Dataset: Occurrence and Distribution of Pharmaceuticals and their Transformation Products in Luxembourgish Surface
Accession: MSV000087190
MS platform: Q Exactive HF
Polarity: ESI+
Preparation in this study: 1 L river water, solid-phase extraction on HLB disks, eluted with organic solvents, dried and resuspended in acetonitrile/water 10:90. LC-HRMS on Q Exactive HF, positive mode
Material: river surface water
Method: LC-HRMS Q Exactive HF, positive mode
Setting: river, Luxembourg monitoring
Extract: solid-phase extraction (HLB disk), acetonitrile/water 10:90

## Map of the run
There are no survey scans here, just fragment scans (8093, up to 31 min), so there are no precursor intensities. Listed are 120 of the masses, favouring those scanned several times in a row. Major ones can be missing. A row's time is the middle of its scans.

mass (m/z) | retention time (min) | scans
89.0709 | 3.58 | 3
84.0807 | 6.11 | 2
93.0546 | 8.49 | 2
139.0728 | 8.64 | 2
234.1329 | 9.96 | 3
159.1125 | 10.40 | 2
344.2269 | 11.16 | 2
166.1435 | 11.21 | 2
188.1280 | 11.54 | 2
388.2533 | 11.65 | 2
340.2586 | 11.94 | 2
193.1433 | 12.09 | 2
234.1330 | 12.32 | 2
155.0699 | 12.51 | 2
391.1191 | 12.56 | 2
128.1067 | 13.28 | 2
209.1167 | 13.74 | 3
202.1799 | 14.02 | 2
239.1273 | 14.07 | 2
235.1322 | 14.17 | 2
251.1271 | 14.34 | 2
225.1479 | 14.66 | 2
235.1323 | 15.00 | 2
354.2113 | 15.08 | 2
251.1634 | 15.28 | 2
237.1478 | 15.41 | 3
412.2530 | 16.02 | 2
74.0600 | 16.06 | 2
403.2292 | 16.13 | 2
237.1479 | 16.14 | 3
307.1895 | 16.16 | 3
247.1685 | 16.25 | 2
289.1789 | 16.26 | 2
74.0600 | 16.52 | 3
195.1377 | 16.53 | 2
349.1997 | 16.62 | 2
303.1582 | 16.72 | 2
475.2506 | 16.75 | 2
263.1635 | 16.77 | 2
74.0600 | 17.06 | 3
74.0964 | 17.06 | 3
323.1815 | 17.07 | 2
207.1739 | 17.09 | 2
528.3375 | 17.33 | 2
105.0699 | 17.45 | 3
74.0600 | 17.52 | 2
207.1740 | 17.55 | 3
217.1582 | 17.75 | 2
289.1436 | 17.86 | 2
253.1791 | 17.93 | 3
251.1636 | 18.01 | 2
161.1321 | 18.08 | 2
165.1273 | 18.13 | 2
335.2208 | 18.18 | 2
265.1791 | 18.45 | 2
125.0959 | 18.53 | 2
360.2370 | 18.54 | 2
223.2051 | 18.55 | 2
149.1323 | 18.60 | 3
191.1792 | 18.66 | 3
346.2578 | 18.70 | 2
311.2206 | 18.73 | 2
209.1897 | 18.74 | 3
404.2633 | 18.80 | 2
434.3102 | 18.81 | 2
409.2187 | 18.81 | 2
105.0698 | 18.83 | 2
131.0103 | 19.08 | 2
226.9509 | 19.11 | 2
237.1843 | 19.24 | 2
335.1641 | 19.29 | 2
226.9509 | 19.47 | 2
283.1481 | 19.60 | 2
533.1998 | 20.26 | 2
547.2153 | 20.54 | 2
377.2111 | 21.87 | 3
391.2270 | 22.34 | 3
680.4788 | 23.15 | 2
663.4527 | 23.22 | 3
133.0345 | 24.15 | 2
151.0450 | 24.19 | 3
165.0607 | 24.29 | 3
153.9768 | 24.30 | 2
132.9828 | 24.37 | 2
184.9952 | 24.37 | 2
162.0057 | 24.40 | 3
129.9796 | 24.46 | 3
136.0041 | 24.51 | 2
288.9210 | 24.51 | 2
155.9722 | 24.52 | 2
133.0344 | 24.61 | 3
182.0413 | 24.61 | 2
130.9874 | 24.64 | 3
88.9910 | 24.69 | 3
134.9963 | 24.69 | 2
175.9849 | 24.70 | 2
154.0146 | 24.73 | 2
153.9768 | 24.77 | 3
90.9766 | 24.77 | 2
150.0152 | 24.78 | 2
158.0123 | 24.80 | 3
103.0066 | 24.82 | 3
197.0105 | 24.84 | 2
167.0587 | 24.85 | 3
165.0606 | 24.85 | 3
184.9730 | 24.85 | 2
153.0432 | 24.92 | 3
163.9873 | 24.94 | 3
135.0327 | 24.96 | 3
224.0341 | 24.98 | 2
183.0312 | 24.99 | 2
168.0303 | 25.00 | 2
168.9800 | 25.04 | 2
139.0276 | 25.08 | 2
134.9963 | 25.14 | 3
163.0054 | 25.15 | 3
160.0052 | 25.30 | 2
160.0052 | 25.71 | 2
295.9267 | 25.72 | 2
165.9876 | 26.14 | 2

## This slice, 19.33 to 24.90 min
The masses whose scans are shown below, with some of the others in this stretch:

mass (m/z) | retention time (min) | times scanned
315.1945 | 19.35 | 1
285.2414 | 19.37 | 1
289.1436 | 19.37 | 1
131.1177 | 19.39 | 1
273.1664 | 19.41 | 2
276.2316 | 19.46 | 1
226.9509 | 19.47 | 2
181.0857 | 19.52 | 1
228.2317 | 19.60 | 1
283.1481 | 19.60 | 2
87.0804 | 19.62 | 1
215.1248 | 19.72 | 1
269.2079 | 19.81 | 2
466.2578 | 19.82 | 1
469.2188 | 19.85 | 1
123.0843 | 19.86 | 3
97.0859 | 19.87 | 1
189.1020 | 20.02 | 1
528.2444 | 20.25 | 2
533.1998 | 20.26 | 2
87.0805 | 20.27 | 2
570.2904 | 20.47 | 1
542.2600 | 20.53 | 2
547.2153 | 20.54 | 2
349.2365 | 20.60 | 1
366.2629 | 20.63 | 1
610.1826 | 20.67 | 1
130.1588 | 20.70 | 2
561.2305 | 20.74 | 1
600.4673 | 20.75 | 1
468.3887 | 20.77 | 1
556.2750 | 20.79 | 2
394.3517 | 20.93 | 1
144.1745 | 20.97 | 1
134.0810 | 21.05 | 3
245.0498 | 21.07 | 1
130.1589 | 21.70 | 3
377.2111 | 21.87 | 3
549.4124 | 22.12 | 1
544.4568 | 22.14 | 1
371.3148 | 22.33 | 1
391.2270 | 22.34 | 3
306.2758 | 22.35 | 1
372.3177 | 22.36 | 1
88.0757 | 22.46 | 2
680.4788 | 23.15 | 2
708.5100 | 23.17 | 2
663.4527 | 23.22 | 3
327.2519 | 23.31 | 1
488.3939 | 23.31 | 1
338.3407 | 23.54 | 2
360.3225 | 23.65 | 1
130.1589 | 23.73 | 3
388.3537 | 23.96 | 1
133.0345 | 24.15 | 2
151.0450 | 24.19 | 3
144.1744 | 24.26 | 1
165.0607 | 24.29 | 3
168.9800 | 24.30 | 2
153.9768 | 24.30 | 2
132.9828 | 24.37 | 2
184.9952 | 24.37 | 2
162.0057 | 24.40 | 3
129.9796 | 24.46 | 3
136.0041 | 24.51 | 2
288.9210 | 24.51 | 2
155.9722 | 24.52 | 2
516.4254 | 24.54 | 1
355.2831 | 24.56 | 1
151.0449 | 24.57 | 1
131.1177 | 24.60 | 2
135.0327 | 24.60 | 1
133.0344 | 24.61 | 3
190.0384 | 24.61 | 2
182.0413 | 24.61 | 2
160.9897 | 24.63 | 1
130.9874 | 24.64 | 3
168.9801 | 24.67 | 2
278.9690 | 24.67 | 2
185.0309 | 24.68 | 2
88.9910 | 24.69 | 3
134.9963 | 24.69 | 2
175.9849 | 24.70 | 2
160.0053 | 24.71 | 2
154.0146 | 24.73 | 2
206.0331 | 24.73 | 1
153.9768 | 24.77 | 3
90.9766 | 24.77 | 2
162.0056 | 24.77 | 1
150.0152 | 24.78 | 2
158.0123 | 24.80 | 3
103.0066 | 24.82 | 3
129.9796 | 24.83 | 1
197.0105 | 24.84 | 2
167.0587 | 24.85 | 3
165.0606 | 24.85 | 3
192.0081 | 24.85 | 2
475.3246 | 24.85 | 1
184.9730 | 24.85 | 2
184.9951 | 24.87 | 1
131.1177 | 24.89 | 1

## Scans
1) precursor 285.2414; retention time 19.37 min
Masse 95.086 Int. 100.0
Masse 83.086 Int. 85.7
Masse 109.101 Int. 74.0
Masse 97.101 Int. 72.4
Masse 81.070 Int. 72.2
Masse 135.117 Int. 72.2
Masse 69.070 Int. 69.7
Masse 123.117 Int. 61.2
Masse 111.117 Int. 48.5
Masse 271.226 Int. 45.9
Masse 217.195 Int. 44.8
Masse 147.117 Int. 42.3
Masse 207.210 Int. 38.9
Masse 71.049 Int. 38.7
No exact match. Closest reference: Methyl 12-hydroxyoctadecanoate, CCCCCCC(O)CCCCCCCCCCC(=O)OC ([M+H]+ 315.2894), shifted by -30.0470 (-C2H6). So [M+H]+ of C17H32O3. The scaffold is a hypothesis.

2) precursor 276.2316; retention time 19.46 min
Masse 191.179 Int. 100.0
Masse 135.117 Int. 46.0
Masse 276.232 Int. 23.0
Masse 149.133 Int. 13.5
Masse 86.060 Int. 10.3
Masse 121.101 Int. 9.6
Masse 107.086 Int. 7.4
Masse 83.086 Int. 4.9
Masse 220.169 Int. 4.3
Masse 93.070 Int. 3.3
Ion formula C18H30NO+; adduct and structure open.

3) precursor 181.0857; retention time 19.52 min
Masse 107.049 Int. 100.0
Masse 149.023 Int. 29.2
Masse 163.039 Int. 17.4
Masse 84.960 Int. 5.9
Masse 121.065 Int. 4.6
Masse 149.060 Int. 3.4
Ion C10H13O3+, likely [M+H]+ of C10H12O3; structure open.
Ranked candidates for C10H12O3 [M+H]+: Methyl 3-(4-hydroxyphenyl)propionate, COC(=O)CCc1ccc(O)cc1: 0.19 | not listed: 0.81

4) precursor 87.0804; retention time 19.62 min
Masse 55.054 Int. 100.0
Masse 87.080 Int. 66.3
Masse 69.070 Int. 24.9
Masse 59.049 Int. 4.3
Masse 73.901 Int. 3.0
Ion C5H11O+, likely [M+H]+ of C5H10O; structure open. Class: Organooxygen compounds.
Ranked candidates for C5H10O [M+H]+: Pentanal, CCCCC=O: 0.06 | 2-Pentanone, CCCC(C)=O: 0.05 | Isovaleraldehyde, CC(C)CC=O: 0.05 | not listed: 0.84

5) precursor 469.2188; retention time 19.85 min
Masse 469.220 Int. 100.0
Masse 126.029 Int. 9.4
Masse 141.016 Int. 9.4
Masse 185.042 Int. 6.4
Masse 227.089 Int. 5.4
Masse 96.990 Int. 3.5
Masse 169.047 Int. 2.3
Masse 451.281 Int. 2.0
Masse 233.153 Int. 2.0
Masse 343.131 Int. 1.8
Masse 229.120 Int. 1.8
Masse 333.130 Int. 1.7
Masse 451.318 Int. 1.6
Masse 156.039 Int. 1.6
Ion C25H34NaO7+, likely [M+Na]+ of C25H34O7; structure open.

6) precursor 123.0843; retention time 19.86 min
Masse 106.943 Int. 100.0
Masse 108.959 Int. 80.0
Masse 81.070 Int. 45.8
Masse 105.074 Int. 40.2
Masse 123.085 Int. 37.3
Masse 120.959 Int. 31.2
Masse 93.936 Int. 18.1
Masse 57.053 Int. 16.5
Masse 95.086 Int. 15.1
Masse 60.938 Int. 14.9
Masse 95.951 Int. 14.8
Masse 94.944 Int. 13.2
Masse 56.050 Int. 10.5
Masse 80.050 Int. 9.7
Likely inorganic or metal-containing ion. This scan alone may not settle the call.

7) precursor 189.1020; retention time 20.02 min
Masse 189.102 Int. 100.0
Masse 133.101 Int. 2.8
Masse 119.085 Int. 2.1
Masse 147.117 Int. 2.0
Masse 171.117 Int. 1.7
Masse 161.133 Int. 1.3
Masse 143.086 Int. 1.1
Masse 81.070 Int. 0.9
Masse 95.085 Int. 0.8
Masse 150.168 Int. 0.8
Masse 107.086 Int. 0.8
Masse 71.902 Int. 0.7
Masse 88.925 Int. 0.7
Tentative composition C11H13N2O+. This scan alone may not settle the call.

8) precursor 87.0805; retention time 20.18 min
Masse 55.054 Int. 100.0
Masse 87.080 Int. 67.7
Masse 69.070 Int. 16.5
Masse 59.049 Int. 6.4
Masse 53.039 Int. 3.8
Ion C5H11O+, likely [M+H]+ of C5H10O; structure open.
Ranked candidates for C5H10O [M+H]+: Pentanal, CCCCC=O: 0.06 | 2-Pentanone, CCCC(C)=O: 0.05 | Isovaleraldehyde, CC(C)CC=O: 0.05 | not listed: 0.84

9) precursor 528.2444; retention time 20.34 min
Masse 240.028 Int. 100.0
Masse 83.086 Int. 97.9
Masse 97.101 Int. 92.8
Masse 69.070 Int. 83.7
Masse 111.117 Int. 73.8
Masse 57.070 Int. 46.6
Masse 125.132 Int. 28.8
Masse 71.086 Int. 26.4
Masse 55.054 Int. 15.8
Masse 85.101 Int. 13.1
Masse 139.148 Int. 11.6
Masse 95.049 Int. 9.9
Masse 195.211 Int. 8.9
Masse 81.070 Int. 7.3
Tentative composition C26H42NO6S2+.

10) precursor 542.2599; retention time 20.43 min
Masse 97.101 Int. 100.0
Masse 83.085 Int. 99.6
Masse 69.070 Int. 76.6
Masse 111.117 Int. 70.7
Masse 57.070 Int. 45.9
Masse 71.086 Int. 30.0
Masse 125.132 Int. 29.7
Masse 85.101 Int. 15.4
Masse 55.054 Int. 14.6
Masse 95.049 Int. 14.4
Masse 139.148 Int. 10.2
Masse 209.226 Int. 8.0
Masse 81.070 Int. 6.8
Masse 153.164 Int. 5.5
Ion C27H44NO6S2+, likely [M+NH4]+ of C27H40O6S2; structure open. This ion alone may not settle the call.

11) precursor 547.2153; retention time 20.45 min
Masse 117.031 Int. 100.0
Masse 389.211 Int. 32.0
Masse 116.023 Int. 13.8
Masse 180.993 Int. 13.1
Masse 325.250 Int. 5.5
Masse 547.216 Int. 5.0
Comes out with scan 10, and the two masses fit one molecule, C27H40O6S2, as [M+NH4]+ there and [M+Na]+ here. The ion is then C27H40NaO6S2+.
Ranked candidates for C27H40O6S2 [M+Na]+: diphenyl pentadecane-1,1-disulfonate, CCCCCCCCCCCCCCC(S(=O)(=O)Oc1ccccc1)S(=O)(=O)Oc1ccccc1: 0.49 | not listed: 0.51

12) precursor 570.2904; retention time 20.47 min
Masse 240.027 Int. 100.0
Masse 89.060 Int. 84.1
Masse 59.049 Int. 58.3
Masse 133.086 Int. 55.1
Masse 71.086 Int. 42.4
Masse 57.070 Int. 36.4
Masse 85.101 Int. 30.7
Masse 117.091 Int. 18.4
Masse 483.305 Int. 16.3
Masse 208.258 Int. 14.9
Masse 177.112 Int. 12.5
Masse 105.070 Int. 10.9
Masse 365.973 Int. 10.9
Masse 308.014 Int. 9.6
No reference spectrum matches. No formula scored well. Low-mass fragments fit 133.086 C6H13O3+, 89.060 C4H9O2+, 71.086 C5H11+, 59.049 C3H7O+, 57.070 C4H9+.

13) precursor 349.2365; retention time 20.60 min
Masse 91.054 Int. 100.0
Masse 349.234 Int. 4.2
Likely Benzyloctyl adipate, CCCCC(CC)COC(=O)CCCCC(=O)OCc1ccccc1 (C21H32O4, [M+H]+). Class: Benzene and substituted derivatives.
Ranked candidates for C21H32O4 [M+H]+: Benzyloctyl adipate, CCCCC(CC)COC(=O)CCCCC(=O)OCc1ccccc1: 0.75 | 6-O-benzyl 1-O-octyl hexanedioate, CCCCCCCCOC(=O)CCCCC(=O)OCc1ccccc1: 0.15 | not listed: 0.10

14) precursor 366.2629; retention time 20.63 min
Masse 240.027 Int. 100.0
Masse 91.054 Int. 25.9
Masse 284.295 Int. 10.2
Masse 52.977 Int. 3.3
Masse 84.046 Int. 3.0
Elutes with scan 13, and the two masses fit one molecule, C21H32O4, as [M+H]+ there and [M+NH4]+ here. That would make the ion C21H36NO4+.

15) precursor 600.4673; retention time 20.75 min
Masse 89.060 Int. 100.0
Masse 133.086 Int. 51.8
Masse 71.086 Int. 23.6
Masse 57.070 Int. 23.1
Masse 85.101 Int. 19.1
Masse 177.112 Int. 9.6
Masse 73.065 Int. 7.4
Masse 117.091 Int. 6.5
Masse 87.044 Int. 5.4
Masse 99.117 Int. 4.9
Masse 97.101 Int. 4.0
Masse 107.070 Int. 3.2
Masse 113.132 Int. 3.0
Polidocanol, C30H62O10, [M+NH4]+, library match (level 2). SMILES CCCCCCCCCCCCOCCOCCOCCOCCOCCOCCOCCOCCOCCO Chain, branch and double-bond positions are not determined.

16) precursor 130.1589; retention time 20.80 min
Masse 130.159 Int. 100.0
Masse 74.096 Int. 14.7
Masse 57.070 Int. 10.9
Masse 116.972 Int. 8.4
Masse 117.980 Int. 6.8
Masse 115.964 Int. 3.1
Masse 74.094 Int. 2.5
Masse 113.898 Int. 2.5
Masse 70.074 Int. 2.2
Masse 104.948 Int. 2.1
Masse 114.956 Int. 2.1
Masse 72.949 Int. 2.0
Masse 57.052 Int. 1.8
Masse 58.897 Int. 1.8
Ion formula C8H20N+; adduct and structure open.

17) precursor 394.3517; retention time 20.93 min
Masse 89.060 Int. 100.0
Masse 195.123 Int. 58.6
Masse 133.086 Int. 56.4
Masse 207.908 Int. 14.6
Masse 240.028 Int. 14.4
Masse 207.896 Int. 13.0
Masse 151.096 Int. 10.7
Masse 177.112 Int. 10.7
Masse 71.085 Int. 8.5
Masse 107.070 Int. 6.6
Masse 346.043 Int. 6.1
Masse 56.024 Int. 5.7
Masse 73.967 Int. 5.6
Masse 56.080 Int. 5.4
Ion C21H48NO5+, likely [M+NH4]+ of C21H44O5; structure open.
Ranked candidates for C21H44O5 [M+NH4]+: 2-[2-[2-(2-tridecoxyethoxy)ethoxy]ethoxy]ethanol, CCCCCCCCCCCCCOCCOCCOCCOCCO: 0.13 | 2-[2-[2-(2-tridecan-7-yloxyethoxy)ethoxy]ethoxy]ethanol, CCCCCCC(CCCCCC)OCCOCCOCCOCCO: 0.06 | CCCCCCCCCCCC(C)OCCOCCOCCOCCO (in silico): 0.04 | not listed: 0.77

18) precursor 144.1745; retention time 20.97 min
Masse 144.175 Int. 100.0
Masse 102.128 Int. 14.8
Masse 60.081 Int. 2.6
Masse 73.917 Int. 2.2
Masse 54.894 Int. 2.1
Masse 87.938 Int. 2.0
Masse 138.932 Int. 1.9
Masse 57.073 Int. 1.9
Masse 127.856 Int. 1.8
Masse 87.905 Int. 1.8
Ion C9H22N+, likely [M+H]+ of C9H21N; structure open.
Ranked candidates for C9H21N [M+H]+: Tripropylamine, CCCN(CCC)CCC: 0.49 | 2-methyl-N-propan-2-ylpentan-1-amine, CCCC(C)CNC(C)C: 0.08 | ethyl-methanidyl-di(propan-2-yl)azanium, [CH2-][N+](CC)(C(C)C)C(C)C: 0.03 | not listed: 0.40

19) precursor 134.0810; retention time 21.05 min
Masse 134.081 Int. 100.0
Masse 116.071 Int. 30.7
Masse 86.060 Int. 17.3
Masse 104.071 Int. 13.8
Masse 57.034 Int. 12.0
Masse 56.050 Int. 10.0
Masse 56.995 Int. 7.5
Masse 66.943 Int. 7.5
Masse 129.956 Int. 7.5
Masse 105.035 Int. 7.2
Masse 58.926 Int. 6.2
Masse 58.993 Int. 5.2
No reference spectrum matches. Formula candidates: C5H12NO3+, score 0.93. Top candidate: [M+H]+ of C5H11NO3. Neutral losses: H2O to 116.071, CH2O to 104.071. Low-mass fragments fit 116.071 C5H10NO2+, 104.071 C4H10NO2+, 86.060 C4H8NO+, 57.034 C3H5O+, 56.050 C3H6N+.

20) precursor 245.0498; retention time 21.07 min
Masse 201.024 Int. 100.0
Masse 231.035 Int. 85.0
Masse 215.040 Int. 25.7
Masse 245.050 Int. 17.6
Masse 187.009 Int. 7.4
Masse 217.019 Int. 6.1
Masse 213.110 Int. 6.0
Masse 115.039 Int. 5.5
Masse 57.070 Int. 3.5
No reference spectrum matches. Formula candidates: C10H14ClN2OS+, score 0.10. Neutral losses: CH2O to 215.040.

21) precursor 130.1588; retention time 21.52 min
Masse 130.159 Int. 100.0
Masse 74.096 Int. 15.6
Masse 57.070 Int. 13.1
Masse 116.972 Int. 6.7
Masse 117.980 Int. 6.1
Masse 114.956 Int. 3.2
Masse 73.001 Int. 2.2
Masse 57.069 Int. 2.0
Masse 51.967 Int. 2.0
Ion formula C8H20N+; adduct and structure open.

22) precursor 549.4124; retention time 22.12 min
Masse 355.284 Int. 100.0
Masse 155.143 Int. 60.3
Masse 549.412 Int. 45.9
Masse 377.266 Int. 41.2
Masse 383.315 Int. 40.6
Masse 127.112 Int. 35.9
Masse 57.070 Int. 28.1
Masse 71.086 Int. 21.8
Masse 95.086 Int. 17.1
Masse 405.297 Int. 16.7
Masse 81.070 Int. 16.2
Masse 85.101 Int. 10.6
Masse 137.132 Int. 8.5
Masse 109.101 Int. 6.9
Ion C31H58NaO6+, likely [M+Na]+ of C31H58O6; structure open.

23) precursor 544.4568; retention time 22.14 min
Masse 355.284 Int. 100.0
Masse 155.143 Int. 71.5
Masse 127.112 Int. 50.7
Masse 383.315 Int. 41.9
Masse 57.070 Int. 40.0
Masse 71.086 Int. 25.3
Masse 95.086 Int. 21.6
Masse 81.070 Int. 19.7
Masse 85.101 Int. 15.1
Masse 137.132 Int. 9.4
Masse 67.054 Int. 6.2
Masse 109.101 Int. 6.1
Appears at about the same time as scan 22, and together they fit one molecule, C31H58O6, as [M+Na]+ there and [M+NH4]+ here. So this ion is probably C31H62NO6+.

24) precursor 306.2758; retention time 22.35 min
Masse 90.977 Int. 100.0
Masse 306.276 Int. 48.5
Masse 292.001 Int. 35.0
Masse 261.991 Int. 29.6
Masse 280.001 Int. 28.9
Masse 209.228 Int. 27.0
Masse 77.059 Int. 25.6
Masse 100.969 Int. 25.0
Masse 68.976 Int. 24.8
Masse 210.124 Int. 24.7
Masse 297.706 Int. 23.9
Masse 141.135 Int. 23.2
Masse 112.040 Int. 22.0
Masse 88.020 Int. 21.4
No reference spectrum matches. No formula scored well. Low-mass fragments fit 77.059 C3H9O2+.

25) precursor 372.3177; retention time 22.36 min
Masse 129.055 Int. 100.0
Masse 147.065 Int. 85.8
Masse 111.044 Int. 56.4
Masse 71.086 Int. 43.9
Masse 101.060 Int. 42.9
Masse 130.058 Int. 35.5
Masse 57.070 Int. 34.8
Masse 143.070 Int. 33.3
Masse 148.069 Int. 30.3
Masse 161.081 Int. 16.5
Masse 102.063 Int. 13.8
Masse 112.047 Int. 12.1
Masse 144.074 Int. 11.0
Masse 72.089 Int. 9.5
[M+H]+ of C22H42O4; best candidate, uncertain: Di(2-ethylhexyl) adipate, CCCCC(CC)COC(=O)CCCCC(=O)OCC(CC)CCCC. The selected precursor is its M+1 isotope peak.

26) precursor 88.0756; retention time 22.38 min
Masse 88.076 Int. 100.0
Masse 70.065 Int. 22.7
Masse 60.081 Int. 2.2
Ion C4H10NO+, likely [M+H]+ of C4H9NO; structure open.
Ranked candidates for C4H9NO [M+H]+: 2-(1-Aziridinyl)ethanol, OCCN1CC1: 0.34 | 3-amino-2-methylprop-2-en-1-ol, CC(=CN)CO: 0.09 | (1-methylaziridin-2-yl)methanol, CN1CC1CO: 0.08 | not listed: 0.49

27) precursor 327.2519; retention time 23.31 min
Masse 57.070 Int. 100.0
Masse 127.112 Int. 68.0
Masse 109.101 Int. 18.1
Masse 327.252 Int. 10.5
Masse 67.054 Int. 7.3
Ion formula C19H35O4+; adduct and structure open. May be an in-source fragment.

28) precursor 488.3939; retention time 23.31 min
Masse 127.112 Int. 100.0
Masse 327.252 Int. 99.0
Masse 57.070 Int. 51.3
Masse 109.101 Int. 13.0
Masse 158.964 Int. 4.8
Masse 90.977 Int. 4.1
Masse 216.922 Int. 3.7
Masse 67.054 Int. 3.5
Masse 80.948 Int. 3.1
Ion formula C27H54NO6+; adduct and structure open.

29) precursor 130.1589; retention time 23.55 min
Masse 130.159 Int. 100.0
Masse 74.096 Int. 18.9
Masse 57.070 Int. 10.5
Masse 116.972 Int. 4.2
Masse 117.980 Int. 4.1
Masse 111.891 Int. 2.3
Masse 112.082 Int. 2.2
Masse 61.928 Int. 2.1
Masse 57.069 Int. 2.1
Ion formula C8H20N+; adduct and structure open. Class: Organonitrogen compounds.

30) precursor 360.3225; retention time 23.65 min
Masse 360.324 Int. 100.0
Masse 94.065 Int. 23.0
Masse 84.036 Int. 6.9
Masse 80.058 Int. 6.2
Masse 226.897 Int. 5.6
Ion formula C22H43NNaO+; adduct and structure open. This ion alone may not settle the call.

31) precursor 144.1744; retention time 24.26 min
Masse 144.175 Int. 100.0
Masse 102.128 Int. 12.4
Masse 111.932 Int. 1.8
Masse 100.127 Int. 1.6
[M+H]+ of C9H21N; best candidate, uncertain: Tripropylamine, CCCN(CCC)CCC.
Ranked candidates for C9H21N [M+H]+: Tripropylamine, CCCN(CCC)CCC: 0.60 | not listed: 0.40

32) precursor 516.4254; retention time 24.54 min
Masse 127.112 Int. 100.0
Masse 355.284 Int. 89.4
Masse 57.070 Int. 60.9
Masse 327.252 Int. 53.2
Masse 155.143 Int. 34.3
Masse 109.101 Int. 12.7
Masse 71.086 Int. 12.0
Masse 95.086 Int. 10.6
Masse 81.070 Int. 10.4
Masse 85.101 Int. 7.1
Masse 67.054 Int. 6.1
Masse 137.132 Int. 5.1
Ion C29H58NO6+, likely [M+NH4]+ of C29H54O6; structure open. Class: Glycerolipids.

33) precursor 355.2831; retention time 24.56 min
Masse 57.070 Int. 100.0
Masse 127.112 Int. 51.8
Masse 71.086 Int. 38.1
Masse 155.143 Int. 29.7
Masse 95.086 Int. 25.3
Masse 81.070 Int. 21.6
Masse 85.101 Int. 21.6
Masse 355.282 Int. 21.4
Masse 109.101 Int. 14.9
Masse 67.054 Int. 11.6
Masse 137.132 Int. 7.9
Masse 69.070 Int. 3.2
Ion formula C21H39O4+; adduct and structure open. May be an in-source fragment.

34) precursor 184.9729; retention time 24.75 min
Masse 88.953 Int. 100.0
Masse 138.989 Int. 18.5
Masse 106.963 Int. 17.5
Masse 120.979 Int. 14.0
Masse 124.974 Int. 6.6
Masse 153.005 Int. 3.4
Likely inorganic or metal-containing ion.

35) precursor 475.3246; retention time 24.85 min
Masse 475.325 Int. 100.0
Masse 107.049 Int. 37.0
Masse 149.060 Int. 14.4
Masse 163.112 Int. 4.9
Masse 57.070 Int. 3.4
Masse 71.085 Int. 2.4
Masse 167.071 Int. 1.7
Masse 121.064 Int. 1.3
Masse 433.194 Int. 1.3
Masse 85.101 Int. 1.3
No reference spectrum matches. Formula candidates: C25H47O8+, score 0.22. Low-mass fragments fit 163.112 C11H15O+, 107.049 C7H7O+, 71.085 C5H11+, 57.070 C4H9+.

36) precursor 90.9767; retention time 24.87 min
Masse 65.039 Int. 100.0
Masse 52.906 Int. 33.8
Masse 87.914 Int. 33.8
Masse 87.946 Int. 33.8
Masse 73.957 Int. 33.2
Likely salt cluster ion.

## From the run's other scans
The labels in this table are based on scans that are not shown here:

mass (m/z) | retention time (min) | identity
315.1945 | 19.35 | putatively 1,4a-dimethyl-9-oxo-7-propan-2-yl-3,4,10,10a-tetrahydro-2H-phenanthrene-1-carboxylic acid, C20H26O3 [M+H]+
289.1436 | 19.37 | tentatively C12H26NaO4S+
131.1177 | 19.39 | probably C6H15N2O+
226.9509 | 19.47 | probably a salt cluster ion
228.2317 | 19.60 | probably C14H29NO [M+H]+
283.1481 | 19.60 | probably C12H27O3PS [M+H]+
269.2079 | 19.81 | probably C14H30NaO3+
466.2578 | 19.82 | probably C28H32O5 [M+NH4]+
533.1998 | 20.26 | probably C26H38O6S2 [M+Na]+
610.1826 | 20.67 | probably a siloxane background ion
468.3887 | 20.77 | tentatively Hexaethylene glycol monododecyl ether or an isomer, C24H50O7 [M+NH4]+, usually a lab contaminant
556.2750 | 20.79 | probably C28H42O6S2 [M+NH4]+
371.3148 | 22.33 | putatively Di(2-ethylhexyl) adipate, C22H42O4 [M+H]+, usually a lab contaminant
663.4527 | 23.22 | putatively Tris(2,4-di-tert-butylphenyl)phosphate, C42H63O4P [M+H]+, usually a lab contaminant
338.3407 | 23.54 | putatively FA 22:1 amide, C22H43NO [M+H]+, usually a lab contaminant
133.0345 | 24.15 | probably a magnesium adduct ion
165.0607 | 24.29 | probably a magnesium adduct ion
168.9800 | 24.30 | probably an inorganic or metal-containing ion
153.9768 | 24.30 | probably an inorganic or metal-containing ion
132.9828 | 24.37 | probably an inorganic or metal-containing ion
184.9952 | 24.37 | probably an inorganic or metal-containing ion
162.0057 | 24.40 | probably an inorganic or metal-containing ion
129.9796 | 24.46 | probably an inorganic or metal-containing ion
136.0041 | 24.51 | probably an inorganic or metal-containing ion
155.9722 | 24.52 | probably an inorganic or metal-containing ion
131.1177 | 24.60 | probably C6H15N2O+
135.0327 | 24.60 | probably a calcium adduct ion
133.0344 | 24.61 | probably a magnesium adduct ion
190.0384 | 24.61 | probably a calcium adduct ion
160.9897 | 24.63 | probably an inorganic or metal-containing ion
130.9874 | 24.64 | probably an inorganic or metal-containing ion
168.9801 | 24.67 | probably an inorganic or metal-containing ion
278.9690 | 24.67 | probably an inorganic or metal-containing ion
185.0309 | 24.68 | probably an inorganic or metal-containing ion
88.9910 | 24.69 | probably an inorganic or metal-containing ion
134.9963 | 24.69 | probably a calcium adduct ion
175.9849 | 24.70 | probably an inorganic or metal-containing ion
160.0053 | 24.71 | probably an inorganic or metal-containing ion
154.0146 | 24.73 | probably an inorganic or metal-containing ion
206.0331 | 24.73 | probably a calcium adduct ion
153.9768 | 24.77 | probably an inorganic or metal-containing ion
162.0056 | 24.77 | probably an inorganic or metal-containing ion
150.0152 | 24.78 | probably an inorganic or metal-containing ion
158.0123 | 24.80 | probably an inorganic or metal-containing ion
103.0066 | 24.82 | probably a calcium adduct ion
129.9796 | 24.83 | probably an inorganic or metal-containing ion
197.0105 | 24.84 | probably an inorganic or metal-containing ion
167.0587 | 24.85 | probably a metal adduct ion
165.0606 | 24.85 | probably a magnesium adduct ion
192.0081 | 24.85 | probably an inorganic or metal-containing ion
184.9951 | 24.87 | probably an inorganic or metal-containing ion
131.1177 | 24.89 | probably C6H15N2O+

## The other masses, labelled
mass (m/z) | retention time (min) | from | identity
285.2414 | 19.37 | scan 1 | probably C17H32O3 [M+H]+
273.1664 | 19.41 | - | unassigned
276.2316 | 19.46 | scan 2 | C18H30NO+
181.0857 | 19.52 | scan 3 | probably C10H12O3 [M+H]+
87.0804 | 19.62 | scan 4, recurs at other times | probably C5H10O [M+H]+ (perhaps background, or a peak's tail)
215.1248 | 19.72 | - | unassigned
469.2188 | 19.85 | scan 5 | probably C25H34O7 [M+Na]+
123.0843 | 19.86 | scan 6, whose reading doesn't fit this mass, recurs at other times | unassigned (perhaps background, or a peak's tail)
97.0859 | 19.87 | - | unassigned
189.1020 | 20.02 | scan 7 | tentatively C11H13N2O+
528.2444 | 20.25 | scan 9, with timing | probably [M+NH4]+ of the molecule that gives 533.1998 (C26H38O6S2)
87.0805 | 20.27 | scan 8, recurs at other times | probably C5H10O [M+H]+ (perhaps background, or a peak's tail)
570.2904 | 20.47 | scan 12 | unassigned
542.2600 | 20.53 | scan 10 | probably C27H40O6S2 [M+NH4]+
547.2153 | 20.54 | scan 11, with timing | probably [M+Na]+ of the molecule that gives 542.2600 (C27H40O6S2)
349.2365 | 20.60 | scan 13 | likely Benzyloctyl adipate, C21H32O4 [M+H]+
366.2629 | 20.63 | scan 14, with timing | probably [M+NH4]+ of the molecule that gives 349.2365 (likely Benzyloctyl adipate)
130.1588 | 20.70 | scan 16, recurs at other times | probably C8H20N+ (perhaps background, or a peak's tail)
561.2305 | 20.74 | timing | probably [M+Na]+ of the molecule that gives 556.2750 (C28H42O6S2)
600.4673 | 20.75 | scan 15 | putatively Polidocanol or an isomer, C30H62O10 [M+NH4]+, usually a lab contaminant
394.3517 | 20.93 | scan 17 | probably C21H44O5 [M+NH4]+
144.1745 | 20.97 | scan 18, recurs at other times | probably C9H21N [M+H]+ (perhaps background, or a peak's tail)
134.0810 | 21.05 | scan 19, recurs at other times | unassigned (perhaps background, or a peak's tail)
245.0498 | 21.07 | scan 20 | unassigned
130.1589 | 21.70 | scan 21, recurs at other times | C8H20N+ (perhaps background, or a peak's tail)
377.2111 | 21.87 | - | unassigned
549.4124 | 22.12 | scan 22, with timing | probably [M+Na]+ of the molecule that gives 544.4568 (C31H58O6)
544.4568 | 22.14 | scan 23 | probably C31H58O6 [M+NH4]+
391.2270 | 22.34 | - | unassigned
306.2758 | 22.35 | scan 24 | unassigned
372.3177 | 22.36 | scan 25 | perhaps an isotope peak of C22H43O4+
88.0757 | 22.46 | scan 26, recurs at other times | probably C4H9NO [M+H]+ (perhaps background, or a peak's tail)
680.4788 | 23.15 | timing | probably [M+NH4]+ of the molecule that gives 663.4527 (putatively Tris(2,4-di-tert-butylphenyl)phosphate), usually a lab contaminant
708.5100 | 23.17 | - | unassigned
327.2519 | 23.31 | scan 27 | C19H35O4+
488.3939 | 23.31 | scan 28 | C27H54NO6+
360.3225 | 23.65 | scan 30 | probably C22H43NNaO+
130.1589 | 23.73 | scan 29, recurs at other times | C8H20N+ (perhaps background, or a peak's tail)
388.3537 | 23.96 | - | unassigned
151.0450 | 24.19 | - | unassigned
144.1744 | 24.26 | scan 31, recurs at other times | tentatively Tripropylamine, C9H21N [M+H]+, usually a lab contaminant (perhaps background, or a peak's tail)
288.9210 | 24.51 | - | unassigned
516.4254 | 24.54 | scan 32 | probably C29H54O6 [M+NH4]+
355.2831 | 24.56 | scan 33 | C21H39O4+
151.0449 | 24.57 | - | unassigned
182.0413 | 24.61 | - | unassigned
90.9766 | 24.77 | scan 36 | probably a salt cluster ion
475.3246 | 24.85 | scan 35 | unassigned
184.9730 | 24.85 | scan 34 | probably an inorganic or metal-containing ion

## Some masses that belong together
- At 20.26 min, 2 masses probably come from one molecule, C26H38O6S2: 533.1998 [M+Na]+ and 528.2444 [M+NH4]+.
- At 20.53 min, 2 masses probably come from one molecule, C27H40O6S2: 542.2600 [M+NH4]+ and 547.2153 [M+Na]+.
- At 20.60 min, 2 masses probably come from one molecule, likely Benzyloctyl adipate (C21H32O4): 349.2365 [M+H]+ and 366.2629 [M+NH4]+.
- At 20.79 min, 2 masses probably come from one molecule, C28H42O6S2: 556.2750 [M+NH4]+ and 561.2305 [M+Na]+.
- At 22.14 min, 2 masses probably come from one molecule, C31H58O6: 544.4568 [M+NH4]+ and 549.4124 [M+Na]+.
- At 23.22 min, 2 masses probably come from one molecule, putatively Tris(2,4-di-tert-butylphenyl)phosphate (C42H63O4P), usually a lab contaminant: 663.4527 [M+H]+ and 680.4788 [M+NH4]+.